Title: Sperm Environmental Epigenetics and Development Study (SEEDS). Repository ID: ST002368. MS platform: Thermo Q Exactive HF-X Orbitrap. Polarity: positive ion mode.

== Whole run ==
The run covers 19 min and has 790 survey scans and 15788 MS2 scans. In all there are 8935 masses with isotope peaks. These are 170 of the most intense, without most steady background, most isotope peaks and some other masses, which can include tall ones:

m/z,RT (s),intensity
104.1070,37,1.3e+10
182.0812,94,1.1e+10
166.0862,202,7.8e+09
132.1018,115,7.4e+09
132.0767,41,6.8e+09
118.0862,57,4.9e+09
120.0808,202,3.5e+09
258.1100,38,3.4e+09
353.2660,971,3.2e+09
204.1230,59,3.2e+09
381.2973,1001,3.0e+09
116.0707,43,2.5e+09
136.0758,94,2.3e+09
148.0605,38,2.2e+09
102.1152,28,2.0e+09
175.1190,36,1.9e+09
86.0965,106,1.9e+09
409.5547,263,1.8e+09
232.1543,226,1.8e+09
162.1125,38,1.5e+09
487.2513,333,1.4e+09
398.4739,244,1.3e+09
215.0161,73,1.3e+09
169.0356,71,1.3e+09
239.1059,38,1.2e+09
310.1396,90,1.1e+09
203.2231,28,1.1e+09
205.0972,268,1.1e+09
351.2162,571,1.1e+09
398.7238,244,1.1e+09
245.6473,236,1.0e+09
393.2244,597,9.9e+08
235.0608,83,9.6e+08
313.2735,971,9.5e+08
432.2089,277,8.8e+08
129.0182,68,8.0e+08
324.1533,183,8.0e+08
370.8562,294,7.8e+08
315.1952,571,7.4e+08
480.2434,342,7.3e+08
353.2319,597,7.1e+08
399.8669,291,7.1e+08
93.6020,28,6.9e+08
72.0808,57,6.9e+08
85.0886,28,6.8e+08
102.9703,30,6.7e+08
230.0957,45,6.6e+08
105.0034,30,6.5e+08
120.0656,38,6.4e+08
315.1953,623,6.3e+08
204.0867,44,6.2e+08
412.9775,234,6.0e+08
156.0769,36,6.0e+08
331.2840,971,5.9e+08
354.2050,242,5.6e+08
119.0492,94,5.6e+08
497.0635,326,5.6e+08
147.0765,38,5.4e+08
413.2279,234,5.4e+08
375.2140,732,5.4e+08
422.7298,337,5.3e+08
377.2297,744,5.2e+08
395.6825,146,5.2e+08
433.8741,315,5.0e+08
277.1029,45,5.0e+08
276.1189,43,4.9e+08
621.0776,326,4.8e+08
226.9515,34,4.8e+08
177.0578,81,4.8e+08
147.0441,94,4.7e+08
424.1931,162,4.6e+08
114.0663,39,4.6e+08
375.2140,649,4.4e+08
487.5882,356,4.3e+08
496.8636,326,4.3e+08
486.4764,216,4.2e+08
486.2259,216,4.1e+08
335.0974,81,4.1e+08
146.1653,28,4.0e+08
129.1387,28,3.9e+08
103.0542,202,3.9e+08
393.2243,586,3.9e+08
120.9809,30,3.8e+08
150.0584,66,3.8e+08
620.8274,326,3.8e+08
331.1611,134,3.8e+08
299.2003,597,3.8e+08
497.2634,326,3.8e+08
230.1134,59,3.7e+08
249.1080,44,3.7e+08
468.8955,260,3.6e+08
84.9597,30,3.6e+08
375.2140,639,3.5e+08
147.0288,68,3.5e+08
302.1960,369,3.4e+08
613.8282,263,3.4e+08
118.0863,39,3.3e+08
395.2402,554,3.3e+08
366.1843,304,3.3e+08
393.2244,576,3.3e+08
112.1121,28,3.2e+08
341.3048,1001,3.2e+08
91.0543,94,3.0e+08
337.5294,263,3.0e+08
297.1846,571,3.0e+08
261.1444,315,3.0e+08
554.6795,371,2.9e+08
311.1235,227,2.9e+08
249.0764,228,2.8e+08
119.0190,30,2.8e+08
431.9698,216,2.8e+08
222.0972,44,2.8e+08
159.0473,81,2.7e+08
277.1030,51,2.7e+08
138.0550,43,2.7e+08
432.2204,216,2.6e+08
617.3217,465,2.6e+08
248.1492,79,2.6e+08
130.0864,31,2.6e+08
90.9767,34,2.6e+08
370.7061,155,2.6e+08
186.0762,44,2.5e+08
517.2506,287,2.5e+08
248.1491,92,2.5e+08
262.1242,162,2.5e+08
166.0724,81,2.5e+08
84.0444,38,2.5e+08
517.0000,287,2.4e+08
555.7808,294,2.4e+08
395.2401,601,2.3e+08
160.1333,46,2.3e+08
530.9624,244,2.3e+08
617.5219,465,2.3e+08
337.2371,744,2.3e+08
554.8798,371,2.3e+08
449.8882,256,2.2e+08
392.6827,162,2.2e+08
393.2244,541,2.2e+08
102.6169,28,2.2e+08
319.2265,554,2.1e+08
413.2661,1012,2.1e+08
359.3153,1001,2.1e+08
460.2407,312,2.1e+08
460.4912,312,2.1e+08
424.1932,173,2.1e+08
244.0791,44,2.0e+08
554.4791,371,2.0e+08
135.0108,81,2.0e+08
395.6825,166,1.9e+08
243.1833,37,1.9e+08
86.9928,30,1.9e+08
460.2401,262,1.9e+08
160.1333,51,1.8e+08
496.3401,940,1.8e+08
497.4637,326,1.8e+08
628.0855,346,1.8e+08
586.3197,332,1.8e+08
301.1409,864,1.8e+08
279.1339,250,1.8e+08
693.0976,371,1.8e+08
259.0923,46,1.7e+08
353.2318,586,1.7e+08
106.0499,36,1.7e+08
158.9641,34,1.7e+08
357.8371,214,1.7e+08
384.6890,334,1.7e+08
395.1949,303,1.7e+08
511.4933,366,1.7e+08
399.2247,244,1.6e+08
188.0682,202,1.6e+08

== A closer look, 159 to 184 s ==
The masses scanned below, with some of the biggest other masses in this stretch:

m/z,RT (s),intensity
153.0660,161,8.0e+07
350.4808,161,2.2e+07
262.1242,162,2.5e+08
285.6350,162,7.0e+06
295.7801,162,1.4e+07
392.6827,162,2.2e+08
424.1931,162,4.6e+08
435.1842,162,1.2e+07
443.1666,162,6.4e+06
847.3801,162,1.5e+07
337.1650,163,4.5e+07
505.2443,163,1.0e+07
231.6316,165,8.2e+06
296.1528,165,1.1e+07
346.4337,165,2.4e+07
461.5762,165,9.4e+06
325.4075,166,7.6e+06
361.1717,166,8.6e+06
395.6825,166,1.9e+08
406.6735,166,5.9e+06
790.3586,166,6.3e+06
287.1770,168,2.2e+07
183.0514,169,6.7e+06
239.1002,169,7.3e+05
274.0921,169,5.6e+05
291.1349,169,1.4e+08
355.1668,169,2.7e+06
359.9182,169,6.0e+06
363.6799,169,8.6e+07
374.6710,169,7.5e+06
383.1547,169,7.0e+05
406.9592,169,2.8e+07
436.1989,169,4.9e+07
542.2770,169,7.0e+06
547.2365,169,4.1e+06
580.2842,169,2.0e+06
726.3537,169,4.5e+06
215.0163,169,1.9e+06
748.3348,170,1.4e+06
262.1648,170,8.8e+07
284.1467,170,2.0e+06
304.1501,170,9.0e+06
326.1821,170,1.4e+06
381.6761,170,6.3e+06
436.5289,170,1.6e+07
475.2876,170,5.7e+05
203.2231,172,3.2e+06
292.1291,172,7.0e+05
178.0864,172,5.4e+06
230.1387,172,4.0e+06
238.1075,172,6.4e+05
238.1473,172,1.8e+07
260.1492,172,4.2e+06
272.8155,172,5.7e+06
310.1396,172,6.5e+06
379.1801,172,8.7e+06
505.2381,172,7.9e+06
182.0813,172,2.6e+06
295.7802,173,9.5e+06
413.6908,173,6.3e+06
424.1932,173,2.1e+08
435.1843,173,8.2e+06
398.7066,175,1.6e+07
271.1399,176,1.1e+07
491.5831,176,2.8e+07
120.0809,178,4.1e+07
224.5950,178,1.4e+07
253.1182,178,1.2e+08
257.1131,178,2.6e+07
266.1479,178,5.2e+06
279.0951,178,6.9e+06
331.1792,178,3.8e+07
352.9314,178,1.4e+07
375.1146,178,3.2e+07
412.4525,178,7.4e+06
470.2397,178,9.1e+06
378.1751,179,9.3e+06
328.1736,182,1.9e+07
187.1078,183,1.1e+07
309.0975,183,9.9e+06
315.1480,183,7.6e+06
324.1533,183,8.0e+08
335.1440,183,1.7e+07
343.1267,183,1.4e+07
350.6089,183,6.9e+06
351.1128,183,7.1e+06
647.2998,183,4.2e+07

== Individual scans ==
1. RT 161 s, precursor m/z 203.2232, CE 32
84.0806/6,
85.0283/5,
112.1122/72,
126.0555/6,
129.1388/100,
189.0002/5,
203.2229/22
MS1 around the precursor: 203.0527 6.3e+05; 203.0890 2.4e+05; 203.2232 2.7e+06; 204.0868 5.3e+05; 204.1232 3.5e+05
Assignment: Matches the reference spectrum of Spermine. Formula C10H26N4, ion [M+H]+, structure NCCCNCCCCNCCCN.
Annotated peaks: 84.0806 = C5H10N+; 129.1388 = C7H17N2+ (piece *CCCCNCCCN); 203.2229 = C10H27N4+ precursor

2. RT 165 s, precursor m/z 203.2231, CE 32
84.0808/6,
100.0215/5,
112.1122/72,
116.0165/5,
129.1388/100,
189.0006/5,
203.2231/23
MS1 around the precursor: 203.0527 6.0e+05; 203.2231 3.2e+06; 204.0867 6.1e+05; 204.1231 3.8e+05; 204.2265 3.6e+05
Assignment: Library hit: Spermine; C10H26N4; [M+H]+; NCCCNCCCCNCCCN.
Annotated peaks: 84.0808 = C5H10N+; 129.1388 = C7H17N2+ (piece *CCCCNCCCN); 203.2231 = C10H27N4+ precursor

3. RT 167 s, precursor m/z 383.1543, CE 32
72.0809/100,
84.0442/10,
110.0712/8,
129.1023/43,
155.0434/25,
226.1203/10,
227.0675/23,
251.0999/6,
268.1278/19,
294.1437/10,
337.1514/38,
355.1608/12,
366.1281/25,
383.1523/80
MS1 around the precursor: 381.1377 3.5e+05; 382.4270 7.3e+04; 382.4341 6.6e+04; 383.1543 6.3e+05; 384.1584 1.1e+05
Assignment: C14H24N4NaO7+; most likely C14H24N4O7 as [M+Na]+. No structure assigned.
Annotated peaks: 72.0809 = C4H10N+; 84.0442 = C4H6NO+; 110.0712 = C5H8N3+; 129.1023 = C6H13N2O+; 155.0434 = C4H8N2NaO3+; 226.1203 = C13H17NNaO+ (CH7N3O6 lost); 251.0999 = C10H16N2NaO4+ (C4H8N2O3 lost); 268.1278 = C10H19N3NaO4+ (C4H5NO3 lost); 294.1437 = C12H21N3NaO4+ (C2H3NO3 lost); 366.1281 = C14H21N3NaO7+ (NH3 lost); 383.1523 = C14H24N4NaO7+ precursor

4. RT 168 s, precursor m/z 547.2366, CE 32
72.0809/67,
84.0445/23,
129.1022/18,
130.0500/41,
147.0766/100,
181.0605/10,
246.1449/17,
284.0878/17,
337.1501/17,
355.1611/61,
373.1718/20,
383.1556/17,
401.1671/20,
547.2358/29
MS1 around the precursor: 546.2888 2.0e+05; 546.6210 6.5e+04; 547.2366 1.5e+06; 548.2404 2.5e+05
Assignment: C21H35N6O11+; most likely C21H34N6O11 as [M+H]+. No structure assigned. Likely class: Polypeptides.
Chance of each structure for C21H34N6O11 [M+H]+: CC(C)C(NC(=O)CNC(=O)C(CC(=O)O)NC(=O)C(N)CCC(=O)O)C(=O)NC(CCC(N)=O)C(=O)O (in silico): 0.13; not listed: 0.87
Annotated peaks: 72.0809 = C4H10N+; 84.0445 = C4H6NO+; 129.1022 = C6H13N2O+; 130.0500 = C5H8NO3+; 147.0766 = C5H11N2O3+; 181.0605 = C8H9N2O3+; 246.1449 = C10H20N3O4+; 284.0878 = C11H14N3O6+; 401.1671 = C16H25N4O8+ (C5H10N2O3 lost); 547.2358 = C21H35N6O11+ precursor

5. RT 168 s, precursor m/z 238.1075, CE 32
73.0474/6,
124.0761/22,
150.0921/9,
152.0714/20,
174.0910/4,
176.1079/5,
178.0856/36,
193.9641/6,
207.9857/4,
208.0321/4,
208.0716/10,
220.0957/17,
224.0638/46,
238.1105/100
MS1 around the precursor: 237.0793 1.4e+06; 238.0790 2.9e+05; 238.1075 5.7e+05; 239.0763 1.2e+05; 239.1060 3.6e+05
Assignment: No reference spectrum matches. No formula scored well. Mass differences fit C2H4O2 to 178.0856. Small ions: 124.0761 C7H10NO+.

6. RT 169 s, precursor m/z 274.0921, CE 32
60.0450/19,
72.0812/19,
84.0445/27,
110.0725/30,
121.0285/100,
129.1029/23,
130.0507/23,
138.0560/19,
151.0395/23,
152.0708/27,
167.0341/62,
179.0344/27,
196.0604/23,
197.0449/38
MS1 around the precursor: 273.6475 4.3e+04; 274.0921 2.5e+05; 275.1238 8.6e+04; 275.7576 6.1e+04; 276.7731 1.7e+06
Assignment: Ion formula C11H16NO7+; adduct and structure open.
Annotated peaks: 60.0450 = C2H6NO+; 72.0812 = C4H10N+; 84.0445 = C4H6NO+ (C7H10O6 lost); 121.0285 = C7H5O2+ (C4H11NO5 lost); 130.0507 = C5H8NO3+ (C6H8O4 lost); 138.0560 = C7H8NO2+ (C4H8O5 lost); 151.0395 = C8H7O3+ (C3H9NO4 lost); 152.0708 = C8H10NO2+ (C3H6O5 lost); 167.0341 = C8H7O4+ (C3H9NO3 lost); 179.0344 = C9H7O4+; 196.0604 = C9H10NO4+ (C2H6O3 lost); 197.0449 = C9H9O5+ (C2H7NO2 lost)

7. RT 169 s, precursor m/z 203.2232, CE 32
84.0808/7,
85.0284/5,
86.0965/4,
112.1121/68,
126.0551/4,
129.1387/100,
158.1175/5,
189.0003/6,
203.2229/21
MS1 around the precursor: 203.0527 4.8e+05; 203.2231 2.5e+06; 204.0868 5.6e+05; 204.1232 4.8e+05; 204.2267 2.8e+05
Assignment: Putatively Spermine (C10H26N4, [M+H]+): NCCCNCCCCNCCCN.
Annotated peaks: 84.0808 = C5H10N+; 129.1387 = C7H17N2+ (piece *CCCCNCCCN); 203.2229 = C10H27N4+ precursor

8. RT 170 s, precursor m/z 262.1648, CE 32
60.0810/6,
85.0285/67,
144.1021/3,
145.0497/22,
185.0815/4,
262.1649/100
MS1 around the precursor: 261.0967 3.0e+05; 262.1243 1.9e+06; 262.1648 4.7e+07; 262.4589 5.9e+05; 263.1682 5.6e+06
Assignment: Level 3: CAR 5:0;O | C12H23NO5 | [M+H]+. The places of the oxygens and of any double bond are not determined.
Annotated peaks: 60.0810 = C3H10N+; 85.0285 = C4H5O2+ (C8H19NO3 lost); 144.1021 = C7H14NO2+ (C5H10O3 lost); 145.0497 = C6H9O4+ (C6H15NO lost); 185.0815 = C9H13O4+; 262.1649 = C12H24NO5+ precursor

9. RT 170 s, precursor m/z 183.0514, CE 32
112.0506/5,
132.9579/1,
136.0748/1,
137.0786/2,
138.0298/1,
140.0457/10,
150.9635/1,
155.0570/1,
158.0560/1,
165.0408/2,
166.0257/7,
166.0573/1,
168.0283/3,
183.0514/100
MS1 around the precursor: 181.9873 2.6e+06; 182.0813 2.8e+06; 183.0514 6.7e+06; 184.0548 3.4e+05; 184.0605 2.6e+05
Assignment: 7-Methyluric acid, C6H6N4O3, [M+H]+, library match (level 2). SMILES [nH]1c(=O)[nH]c(=O)c2c1[nH]c(=O)n2C.
Annotated peaks: 112.0506 = C4H6N3O+ (C2HNO2 lost); 138.0298 = C5H4N3O2+ (CH3NO lost); 140.0457 = C5H6N3O2+ (HNCO lost); 155.0570 = C5H7N4O2+ (CO lost); 165.0408 = C6H5N4O2+ (H2O lost); 166.0257 = C6H4N3O3+ (NH3 lost); 168.0283 = C5H4N4O3+•; 183.0514 = C6H7N4O3+ precursor

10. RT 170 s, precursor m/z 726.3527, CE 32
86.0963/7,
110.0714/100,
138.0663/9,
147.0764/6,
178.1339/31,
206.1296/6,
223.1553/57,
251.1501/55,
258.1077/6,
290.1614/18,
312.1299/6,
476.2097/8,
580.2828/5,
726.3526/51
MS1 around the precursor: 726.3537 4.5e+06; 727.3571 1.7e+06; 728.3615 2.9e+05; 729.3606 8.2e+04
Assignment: C29H48N11O11+; most likely C29H47N11O11 as [M+H]+. No structure assigned.
Chance of each structure for C29H47N11O11 [M+H]+: CC(C)CC(NC(=O)C(N)Cc1cnc[nH]1)C(=O)NCC(=O)NCC(=O)NC(CO)C(=O)NC(CCC(N)=O)C(=O)NC(CCC(N)=O)C(=O)O (in silico): 0.11; not listed: 0.89
Annotated peaks: 86.0963 = C5H12N+; 110.0714 = C5H8N3+; 138.0663 = C6H8N3O+; 147.0764 = C5H11N2O3+; 178.1339 = C10H16N3+; 206.1296 = C11H16N3O+; 223.1553 = C11H19N4O+; 290.1614 = C14H20N5O2+; 476.2097 = C17H30N7O9+; 580.2828 = C24H38N9O8+ (C5H10N2O3 lost); 726.3526 = C29H48N11O11+ precursor

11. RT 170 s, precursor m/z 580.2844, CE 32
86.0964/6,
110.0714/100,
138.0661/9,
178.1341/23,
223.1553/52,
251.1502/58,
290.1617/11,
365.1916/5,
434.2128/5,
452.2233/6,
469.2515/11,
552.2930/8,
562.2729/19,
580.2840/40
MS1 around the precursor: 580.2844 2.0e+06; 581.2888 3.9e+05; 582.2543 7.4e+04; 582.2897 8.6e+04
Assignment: C24H38N9O8+; most likely C24H37N9O8 as [M+H]+. No structure assigned.
Annotated peaks: 86.0964 = C5H12N+; 110.0714 = C5H8N3+; 138.0661 = C6H8N3O+; 178.1341 = C10H16N3+; 223.1553 = C11H19N4O+; 251.1502 = C12H19N4O2+; 290.1617 = C14H20N5O2+; 365.1916 = C15H29N2O8+; 469.2515 = C19H33N8O6+ (C5H5NO2 lost); 562.2729 = C24H36N9O7+ (H2O lost); 580.2840 = C24H38N9O8+ precursor

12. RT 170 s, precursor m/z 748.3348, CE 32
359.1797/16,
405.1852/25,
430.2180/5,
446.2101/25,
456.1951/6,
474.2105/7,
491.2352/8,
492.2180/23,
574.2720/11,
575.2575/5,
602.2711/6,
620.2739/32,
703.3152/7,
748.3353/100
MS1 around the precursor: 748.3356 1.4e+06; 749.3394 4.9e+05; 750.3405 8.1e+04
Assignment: C29H47N11NaO11+; most likely C29H47N11O11 as [M+Na]+. No structure assigned. Likely class: Polypeptides. This ion alone may not settle the call.
Annotated peaks: 703.3152 = C28H44N10NaO10+ (CH3NO lost); 748.3353 = C29H47N11NaO11+ precursor

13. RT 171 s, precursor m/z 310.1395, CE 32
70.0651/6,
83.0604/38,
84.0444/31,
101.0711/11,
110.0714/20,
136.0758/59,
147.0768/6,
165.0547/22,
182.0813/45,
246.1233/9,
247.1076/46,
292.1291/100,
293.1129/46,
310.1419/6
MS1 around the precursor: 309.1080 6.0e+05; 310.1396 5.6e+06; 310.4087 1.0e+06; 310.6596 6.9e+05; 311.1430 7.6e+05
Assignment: Likely Gln-Tyr, NC(=O)CCC(N)C(=O)NC(Cc1ccc(O)cc1)C(=O)O or a close isomer (C14H19N3O5, [M+H]+).
Annotated peaks: 70.0651 = C4H8N+; 83.0604 = C4H7N2+; 84.0444 = C4H6NO+; 101.0711 = C4H9N2O+; 110.0714 = C5H8N3+; 136.0758 = C8H10NO+ (C6H10N2O4 lost); 147.0768 = C5H11N2O3+ (C9H9NO2 lost); 165.0547 = C9H9O3+ (C5H11N3O2 lost); 182.0813 = C9H12NO3+ (C5H8N2O2 lost); 246.1233 = C13H16N3O2+ (CH2O2 + H2O lost); 247.1076 = C13H15N2O3+ (CH5NO2 lost); 292.1291 = C14H18N3O4+ (H2O lost); 293.1129 = C14H17N2O5+ (NH3 lost); 310.1419 = C14H20N3O5+ precursor

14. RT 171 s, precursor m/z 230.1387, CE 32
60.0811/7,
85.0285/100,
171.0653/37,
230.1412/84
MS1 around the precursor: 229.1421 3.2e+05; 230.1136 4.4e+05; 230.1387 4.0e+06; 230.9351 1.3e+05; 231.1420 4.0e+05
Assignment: Fragments are those of a acylcarnitine. Mass fits CAR 4:1, C11H19NO4, as [M+H]+.
Annotated peaks: 60.0811 = C3H10N+ (C8H10O4 lost); 85.0285 = C4H5O2+ (C7H15NO2 lost); 171.0653 = C8H11O4+ (C3H9N lost); 230.1412 = C11H20NO4+ precursor

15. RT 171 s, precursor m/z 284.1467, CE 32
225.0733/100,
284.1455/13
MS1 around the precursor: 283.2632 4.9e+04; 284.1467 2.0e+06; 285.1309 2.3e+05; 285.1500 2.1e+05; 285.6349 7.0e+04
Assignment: Elutes with scan 8, and the two masses fit one molecule, C12H23NO5, as [M+H]+ there and [M+Na]+ here. That would make the ion C12H23NNaO5+.
Annotated peaks: 225.0733 = C9H14NaO5+ (C3H9N lost); 284.1455 = C12H23NNaO5+ precursor

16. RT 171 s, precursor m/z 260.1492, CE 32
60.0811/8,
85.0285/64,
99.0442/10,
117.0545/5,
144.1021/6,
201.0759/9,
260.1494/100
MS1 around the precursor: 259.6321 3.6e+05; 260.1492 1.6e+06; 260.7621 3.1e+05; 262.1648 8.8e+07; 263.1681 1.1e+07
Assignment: Level 3: CAR 5:1;O | C12H21NO5 | [M+H]+.
Annotated peaks: 60.0811 = C3H10N+; 85.0285 = C4H5O2+ (C8H17NO3 lost); 99.0442 = C5H7O2+ (C7H15NO3 lost); 117.0545 = C5H9O3+ (C7H13NO2 lost); 144.1021 = C7H14NO2+ (C5H8O3 lost); 201.0759 = C9H13O5+ (C3H9N lost); 260.1494 = C12H22NO5+ precursor

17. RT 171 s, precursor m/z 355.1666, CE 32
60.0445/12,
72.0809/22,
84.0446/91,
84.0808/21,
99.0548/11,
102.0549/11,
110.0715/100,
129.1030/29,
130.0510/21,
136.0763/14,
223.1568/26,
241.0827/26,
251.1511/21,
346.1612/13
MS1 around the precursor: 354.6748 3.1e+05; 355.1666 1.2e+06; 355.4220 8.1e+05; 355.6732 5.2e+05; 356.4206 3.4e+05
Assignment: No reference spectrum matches. No formula scored well. Small ions: 136.0763 C8H10NO+, 110.0715 C5H8N3+, 102.0549 C4H8NO2+, 84.0808 C5H10N+, 84.0446 C4H6NO+, 72.0809 C4H10N+, 60.0445 C2H6NO+. Possible markers: 110.0715 (histidine immonium), 84.0808 (lysine or pipecolate immonium), 84.0446 (glutamate or glutamine fragment). The spectrum may be mixed.

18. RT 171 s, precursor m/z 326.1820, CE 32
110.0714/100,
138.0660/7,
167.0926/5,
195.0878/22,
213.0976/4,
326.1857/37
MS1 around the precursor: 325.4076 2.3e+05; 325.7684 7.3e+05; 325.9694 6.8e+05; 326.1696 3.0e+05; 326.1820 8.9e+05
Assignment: C14H24N5O4+; most likely C14H23N5O4 as [M+H]+. No structure assigned. The spectrum may be mixed.
Chance of each structure for C14H23N5O4 [M+H]+: CC(C)CC(NC(=O)CNC(=O)C(N)Cc1cnc[nH]1)C(=O)O: 0.06; CCC(C)C(NC(=O)CNC(=O)C(N)Cc1cnc[nH]1)C(=O)O: 0.05; not listed: 0.89
Annotated peaks: 110.0714 = C5H8N3+; 138.0660 = C6H8N3O+ (C8H16N2O3 lost); 167.0926 = C7H11N4O+ (C7H13NO3 lost); 195.0878 = C8H11N4O2+ (C6H13NO2 lost); 213.0976 = C8H13N4O3+ (C6H11NO lost); 326.1857 = C14H24N5O4+ precursor

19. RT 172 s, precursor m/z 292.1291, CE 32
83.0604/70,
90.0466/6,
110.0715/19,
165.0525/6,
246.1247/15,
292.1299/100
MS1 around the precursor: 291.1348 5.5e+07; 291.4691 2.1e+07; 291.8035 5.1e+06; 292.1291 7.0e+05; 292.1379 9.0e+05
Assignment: Ion formula C14H18N3O4+; adduct and structure open.
Chance of each structure for C14H17N3O4 [M+H]+: O=C(O)C(Cc1cnc[nH]1)NCCc1cc(O)ccc1O: 0.08; O=C(O)C(Cc1cnc[nH]1)N1C(=O)C2CCCCC2C1=O: 0.04; O=C(O)C(Cc1cnc[nH]1)NCCc1ccc(O)cc1O: 0.03; not listed: 0.85
Annotated peaks: 83.0604 = C4H7N2+; 110.0715 = C5H8N3+ (C9H10O4 lost); 246.1247 = C13H16N3O2+ (CH2O2 lost); 292.1299 = C14H18N3O4+ precursor

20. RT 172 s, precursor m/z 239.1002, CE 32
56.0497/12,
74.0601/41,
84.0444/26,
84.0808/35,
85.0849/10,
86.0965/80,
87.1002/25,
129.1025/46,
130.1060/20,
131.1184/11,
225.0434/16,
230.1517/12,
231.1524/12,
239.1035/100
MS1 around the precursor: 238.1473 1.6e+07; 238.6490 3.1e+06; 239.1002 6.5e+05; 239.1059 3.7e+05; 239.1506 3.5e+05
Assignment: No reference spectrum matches. No formula scored well. Small ions: 131.1184 C6H15N2O+, 129.1025 C6H13N2O+, 86.0965 C5H12N+, 84.0808 C5H10N+, 84.0444 C4H6NO+, 74.0601 C3H8NO+, 56.0497 C3H6N+. Possible markers: 86.0965 (leucine or isoleucine immonium), 84.0808 (lysine or pipecolate immonium), 84.0444 (glutamate or glutamine fragment). The spectrum may be mixed.

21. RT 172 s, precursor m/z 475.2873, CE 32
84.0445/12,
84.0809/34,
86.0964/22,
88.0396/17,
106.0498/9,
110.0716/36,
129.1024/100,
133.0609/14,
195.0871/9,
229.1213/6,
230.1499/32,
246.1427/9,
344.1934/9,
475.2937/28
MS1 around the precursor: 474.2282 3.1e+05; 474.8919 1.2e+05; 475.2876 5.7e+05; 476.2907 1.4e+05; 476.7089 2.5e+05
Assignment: C20H39N6O7+; most likely C20H38N6O7 as [M+H]+. No structure assigned. A better scan would help confirm this.
Annotated peaks: 84.0445 = C4H6NO+; 84.0809 = C5H10N+; 86.0964 = C5H12N+; 88.0396 = C3H6NO2+; 106.0498 = C3H8NO3+; 110.0716 = C5H8N3+; 129.1024 = C6H13N2O+; 133.0609 = C4H9N2O3+; 230.1499 = C10H20N3O3+; 344.1934 = C14H26N5O5+ (C6H13NO2 lost)

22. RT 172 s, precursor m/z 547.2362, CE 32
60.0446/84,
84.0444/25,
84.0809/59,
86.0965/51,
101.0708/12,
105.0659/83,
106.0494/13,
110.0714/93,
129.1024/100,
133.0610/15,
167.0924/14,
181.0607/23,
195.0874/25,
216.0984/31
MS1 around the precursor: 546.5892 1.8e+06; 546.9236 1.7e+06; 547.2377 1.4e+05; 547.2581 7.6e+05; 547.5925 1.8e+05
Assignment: C21H35N6O11+; most likely C21H34N6O11 as [M+H]+. No structure assigned. A better scan would help confirm this. The spectrum may be mixed.
Chance of each structure for C21H34N6O11 [M+H]+: CC(C)C(NC(=O)CNC(=O)C(CC(=O)O)NC(=O)C(N)CCC(=O)O)C(=O)NC(CCC(N)=O)C(=O)O (in silico): 0.11; not listed: 0.89
Annotated peaks: 60.0446 = C2H6NO+; 84.0444 = C4H6NO+; 84.0809 = C5H10N+; 86.0965 = C5H12N+; 101.0708 = C4H9N2O+; 105.0659 = C3H9N2O2+; 106.0494 = C3H8NO3+; 110.0714 = C5H8N3+; 129.1024 = C6H13N2O+; 133.0610 = C4H9N2O3+; 181.0607 = C8H9N2O3+; 216.0984 = C8H14N3O4+

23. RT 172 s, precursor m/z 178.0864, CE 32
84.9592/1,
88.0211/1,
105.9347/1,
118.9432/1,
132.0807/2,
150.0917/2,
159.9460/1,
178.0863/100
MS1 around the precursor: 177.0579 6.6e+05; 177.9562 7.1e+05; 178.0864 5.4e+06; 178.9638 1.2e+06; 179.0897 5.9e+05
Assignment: Ion formula C10H12NO2+; adduct and structure open.

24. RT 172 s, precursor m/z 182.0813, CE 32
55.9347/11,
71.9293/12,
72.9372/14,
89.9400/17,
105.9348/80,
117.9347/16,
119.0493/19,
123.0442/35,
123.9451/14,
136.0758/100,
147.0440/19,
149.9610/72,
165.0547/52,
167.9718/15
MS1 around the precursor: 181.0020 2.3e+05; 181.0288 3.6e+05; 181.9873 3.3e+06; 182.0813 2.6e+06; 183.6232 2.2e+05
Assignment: Best structure, with high confidence: Tyrosine, NC(Cc1ccc(O)cc1)C(=O)O (C9H11NO3, [M+H]+). Some main peaks are unassigned, so the spectrum may be mixed. The spectrum may be mixed.

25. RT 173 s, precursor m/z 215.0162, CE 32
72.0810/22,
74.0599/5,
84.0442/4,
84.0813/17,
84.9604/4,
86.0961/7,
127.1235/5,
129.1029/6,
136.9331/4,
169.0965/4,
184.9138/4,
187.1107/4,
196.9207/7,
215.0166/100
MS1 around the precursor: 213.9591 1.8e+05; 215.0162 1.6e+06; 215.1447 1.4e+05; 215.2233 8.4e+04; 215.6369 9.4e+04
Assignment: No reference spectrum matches. No formula scored well.

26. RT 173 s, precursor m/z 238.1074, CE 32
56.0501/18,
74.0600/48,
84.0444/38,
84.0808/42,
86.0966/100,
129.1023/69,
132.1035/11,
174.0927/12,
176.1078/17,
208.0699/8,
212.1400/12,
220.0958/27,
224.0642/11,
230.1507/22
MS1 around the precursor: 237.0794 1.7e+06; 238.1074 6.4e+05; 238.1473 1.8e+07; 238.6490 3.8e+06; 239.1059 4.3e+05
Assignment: Ion formula probably C12H16NO4+. A better scan would help confirm this. The spectrum may be mixed.
Annotated peaks: 56.0501 = C3H6N+ (C9H10O4 lost); 74.0600 = C3H8NO+ (C9H8O3 lost); 84.0444 = C4H6NO+ (C8H10O3 lost); 84.0808 = C5H10N+ (C7H6O4 lost); 86.0966 = C5H12N+ (C7H4O4 lost); 176.1078 = C11H14NO+ (CH2O3 lost)

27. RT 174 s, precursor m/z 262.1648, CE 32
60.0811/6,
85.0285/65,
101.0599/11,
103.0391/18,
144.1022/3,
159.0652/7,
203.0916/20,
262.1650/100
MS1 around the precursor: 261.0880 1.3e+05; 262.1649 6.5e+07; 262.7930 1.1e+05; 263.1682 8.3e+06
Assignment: acylcarnitine; CAR 5:0;O; C12H23NO5; [M+H]+.
Annotated peaks: 60.0811 = C3H10N+; 85.0285 = C4H5O2+ (C8H19NO3 lost); 101.0599 = C5H9O2+ (C7H15NO3 lost); 103.0391 = C4H7O3+ (C8H17NO2 lost); 144.1022 = C7H14NO2+ (C5H10O3 lost); 159.0652 = C7H11O4+ (C5H13NO lost); 203.0916 = C9H15O5+ (C3H9N lost); 262.1650 = C12H24NO5+ precursor

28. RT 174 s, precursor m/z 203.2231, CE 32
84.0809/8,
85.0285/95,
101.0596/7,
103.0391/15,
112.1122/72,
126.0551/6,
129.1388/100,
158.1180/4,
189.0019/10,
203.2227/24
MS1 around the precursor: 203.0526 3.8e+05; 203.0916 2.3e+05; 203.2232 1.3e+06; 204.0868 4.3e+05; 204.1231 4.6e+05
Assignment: Best structure, with high confidence: Spermine, NCCCNCCCCNCCCN (C10H26N4, [M+H]+). Some main peaks are unassigned, so the spectrum may be mixed.

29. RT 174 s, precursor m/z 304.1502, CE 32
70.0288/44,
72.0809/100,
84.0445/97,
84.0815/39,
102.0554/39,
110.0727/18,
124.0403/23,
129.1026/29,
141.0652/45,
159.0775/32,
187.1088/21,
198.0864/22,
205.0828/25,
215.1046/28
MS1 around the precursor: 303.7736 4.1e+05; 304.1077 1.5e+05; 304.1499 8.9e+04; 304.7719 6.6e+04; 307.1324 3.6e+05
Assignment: C12H22N3O6+; most likely C12H21N3O6 as [M+H]+. No structure assigned.
Annotated peaks: 70.0288 = C3H4NO+; 72.0809 = C4H10N+; 84.0445 = C4H6NO+; 84.0815 = C5H10N+; 102.0554 = C4H8NO2+; 124.0403 = C6H6NO2+ (C6H16N2O4 lost); 129.1026 = C6H13N2O+ (C6H9NO5 lost); 141.0652 = C6H9N2O2+ (C6H13NO4 lost); 159.0775 = C6H11N2O3+ (C6H11NO3 lost); 187.1088 = C8H15N2O3+ (C4H7NO3 lost); 205.0828 = C7H13N2O5+ (C5H9NO lost); 215.1046 = C12H13N3O+•

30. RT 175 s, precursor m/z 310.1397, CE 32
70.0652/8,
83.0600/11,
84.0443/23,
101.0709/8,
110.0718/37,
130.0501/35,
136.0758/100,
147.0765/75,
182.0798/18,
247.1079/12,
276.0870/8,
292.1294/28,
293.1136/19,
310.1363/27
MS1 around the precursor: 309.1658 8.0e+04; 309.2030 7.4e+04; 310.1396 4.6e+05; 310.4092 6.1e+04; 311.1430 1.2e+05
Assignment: Likely tyrosylglutamine, NC(=O)CCC(NC(=O)C(N)Cc1ccc(O)cc1)C(=O)O or a close isomer (C14H19N3O5, [M+H]+).
Annotated peaks: 70.0652 = C4H8N+; 83.0600 = C4H7N2+; 84.0443 = C4H6NO+; 101.0709 = C4H9N2O+; 110.0718 = C5H8N3+; 130.0501 = C5H8NO3+ (C9H12N2O2 lost); 136.0758 = C8H10NO+ (C6H10N2O4 lost); 147.0765 = C5H11N2O3+ (C9H9NO2 lost); 247.1079 = C13H15N2O3+ (CH5NO2 lost); 292.1294 = C14H18N3O4+ (H2O lost); 293.1136 = C14H17N2O5+ (NH3 lost)

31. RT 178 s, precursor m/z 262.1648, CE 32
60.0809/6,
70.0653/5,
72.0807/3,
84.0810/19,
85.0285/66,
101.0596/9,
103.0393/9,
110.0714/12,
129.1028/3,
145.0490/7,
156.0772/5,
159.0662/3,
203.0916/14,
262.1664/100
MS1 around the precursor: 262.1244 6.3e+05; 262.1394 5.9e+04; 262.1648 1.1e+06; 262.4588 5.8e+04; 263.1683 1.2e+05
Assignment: Level 3: CAR 5:0;O | C12H23NO5 | [M+H]+.
Annotated peaks: 60.0809 = C3H10N+; 70.0653 = C4H8N+ (C8H16O5 lost); 72.0807 = C4H10N+ (C8H14O5 lost); 84.0810 = C5H10N+ (C7H14O5 lost); 85.0285 = C4H5O2+ (C8H19NO3 lost); 101.0596 = C5H9O2+ (C7H15NO3 lost); 103.0393 = C4H7O3+ (C8H17NO2 lost); 145.0490 = C6H9O4+ (C6H15NO lost); 159.0662 = C7H11O4+ (C5H13NO lost); 203.0916 = C9H15O5+ (C3H9N lost); 262.1664 = C12H24NO5+ precursor

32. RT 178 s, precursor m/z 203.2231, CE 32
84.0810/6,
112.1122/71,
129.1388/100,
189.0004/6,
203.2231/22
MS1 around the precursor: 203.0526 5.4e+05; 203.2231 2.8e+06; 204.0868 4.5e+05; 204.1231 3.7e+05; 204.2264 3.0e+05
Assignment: Neutral formula C10H26N4 ([M+H]+); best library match Spermine, SMILES C(N)CCNCCCCNCCCN.
Annotated peaks: 84.0810 = C5H10N+; 129.1388 = C7H17N2+ (piece *CCCCNCCCN); 203.2231 = C10H27N4+ precursor

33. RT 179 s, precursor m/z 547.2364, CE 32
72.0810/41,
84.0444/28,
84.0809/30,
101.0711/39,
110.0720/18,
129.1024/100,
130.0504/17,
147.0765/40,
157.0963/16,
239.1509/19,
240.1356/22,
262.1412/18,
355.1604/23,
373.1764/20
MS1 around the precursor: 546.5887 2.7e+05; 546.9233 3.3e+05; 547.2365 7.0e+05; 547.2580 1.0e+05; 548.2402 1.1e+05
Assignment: C21H35N6O11+; most likely C21H34N6O11 as [M+H]+. No structure assigned. A better scan would help confirm this.
Chance of each structure for C21H34N6O11 [M+H]+: CC(C)C(NC(=O)CNC(=O)C(CC(=O)O)NC(=O)C(N)CCC(=O)O)C(=O)NC(CCC(N)=O)C(=O)O (in silico): 0.11; not listed: 0.89
Annotated peaks: 72.0810 = C4H10N+; 84.0444 = C4H6NO+; 84.0809 = C5H10N+; 101.0711 = C4H9N2O+; 110.0720 = C5H8N3+; 129.1024 = C6H13N2O+; 130.0504 = C5H8NO3+; 147.0765 = C5H11N2O3+; 239.1509 = C11H19N4O2+; 240.1356 = C13H20O4+•

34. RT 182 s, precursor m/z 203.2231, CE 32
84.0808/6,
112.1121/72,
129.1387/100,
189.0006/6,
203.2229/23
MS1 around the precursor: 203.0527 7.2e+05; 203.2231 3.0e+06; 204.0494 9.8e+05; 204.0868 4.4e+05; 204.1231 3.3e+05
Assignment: [M+H]+, C10H26N4, NCCCNCCCCNCCCN, Spermine [level 2].
Annotated peaks: 84.0808 = C5H10N+; 129.1387 = C7H17N2+ (piece *CCCCNCCCN); 203.2229 = C10H27N4+ precursor

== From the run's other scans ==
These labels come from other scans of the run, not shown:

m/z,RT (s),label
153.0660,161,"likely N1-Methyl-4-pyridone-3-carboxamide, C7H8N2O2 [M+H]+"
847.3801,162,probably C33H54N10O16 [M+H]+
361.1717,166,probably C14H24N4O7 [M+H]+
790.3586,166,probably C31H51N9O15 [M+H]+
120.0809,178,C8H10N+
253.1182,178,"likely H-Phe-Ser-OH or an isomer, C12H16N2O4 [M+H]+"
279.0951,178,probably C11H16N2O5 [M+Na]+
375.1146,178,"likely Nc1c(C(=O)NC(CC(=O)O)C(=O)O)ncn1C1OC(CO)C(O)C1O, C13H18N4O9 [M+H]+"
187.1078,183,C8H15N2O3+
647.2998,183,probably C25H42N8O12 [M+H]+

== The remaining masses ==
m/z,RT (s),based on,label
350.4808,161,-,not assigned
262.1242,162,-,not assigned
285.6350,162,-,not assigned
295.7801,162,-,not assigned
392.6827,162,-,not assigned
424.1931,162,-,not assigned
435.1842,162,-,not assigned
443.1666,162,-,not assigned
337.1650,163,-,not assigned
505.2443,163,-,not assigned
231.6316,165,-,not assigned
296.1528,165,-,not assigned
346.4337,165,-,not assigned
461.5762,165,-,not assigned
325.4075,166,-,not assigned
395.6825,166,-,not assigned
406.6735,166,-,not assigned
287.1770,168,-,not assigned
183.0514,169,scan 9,"putatively 7-Methyluric acid, C6H6N4O3 [M+H]+"
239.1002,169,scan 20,not assigned
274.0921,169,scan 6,C11H16NO7+
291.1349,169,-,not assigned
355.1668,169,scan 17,not assigned
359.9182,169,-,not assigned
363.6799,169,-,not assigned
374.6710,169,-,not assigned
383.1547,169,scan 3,probably C14H24N4O7 [M+Na]+
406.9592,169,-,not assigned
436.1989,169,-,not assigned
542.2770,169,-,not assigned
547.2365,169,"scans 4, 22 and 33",probably C21H34N6O11 [M+H]+
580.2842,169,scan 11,probably C24H37N9O8 [M+H]+
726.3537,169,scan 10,probably C29H47N11O11 [M+H]+
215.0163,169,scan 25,not assigned
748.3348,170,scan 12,probably C29H47N11O11 [M+Na]+
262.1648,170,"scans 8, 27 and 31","CAR 5:0;O, C12H23NO5 [M+H]+"
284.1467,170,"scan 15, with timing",probably [M+Na]+ of the molecule that gives 262.1648 (CAR 5:0;O)
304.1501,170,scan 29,probably C12H21N3O6 [M+H]+
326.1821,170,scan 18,probably C14H23N5O4 [M+H]+ (the spectrum may be mixed)
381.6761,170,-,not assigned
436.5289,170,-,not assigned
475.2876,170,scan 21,probably C20H38N6O7 [M+H]+
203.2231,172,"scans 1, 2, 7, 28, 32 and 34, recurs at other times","putatively Spermine, C10H26N4 [M+H]+ (perhaps background, or a peak's tail)"
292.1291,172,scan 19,C14H18N3O4+
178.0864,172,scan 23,probably C10H12NO2+
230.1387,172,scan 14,"CAR 4:1, C11H19NO4 [M+H]+"
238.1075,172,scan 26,tentatively C12H16NO4+ (the spectrum may be mixed)
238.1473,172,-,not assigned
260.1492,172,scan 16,"CAR 5:1;O, C12H21NO5 [M+H]+"
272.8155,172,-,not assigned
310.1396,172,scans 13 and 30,"likely Gln-Tyr or an isomer, C14H19N3O5 [M+H]+"
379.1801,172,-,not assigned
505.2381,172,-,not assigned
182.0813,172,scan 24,"likely Tyrosine, C9H11NO3 [M+H]+ (the spectrum may be mixed)"
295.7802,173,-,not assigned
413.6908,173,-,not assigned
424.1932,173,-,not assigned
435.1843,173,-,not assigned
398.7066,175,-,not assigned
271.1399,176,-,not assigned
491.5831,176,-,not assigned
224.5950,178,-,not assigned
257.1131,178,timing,probably [M+H]+ of the molecule that gives 279.0951 (C11H16N2O5)
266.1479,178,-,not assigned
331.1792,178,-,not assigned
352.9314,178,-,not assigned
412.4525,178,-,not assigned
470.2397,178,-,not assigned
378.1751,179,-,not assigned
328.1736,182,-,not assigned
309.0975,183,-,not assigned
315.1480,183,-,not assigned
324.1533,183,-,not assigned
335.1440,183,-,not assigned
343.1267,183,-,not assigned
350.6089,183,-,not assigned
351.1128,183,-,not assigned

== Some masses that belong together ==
- At 170 s, 2 masses probably come from one molecule, CAR 5:0;O (C12H23NO5): 262.1648 [M+H]+ and 284.1467 [M+Na]+.
- At 178 s, 2 masses probably come from one molecule, C11H16N2O5: 279.0951 [M+Na]+ and 257.1131 [M+H]+.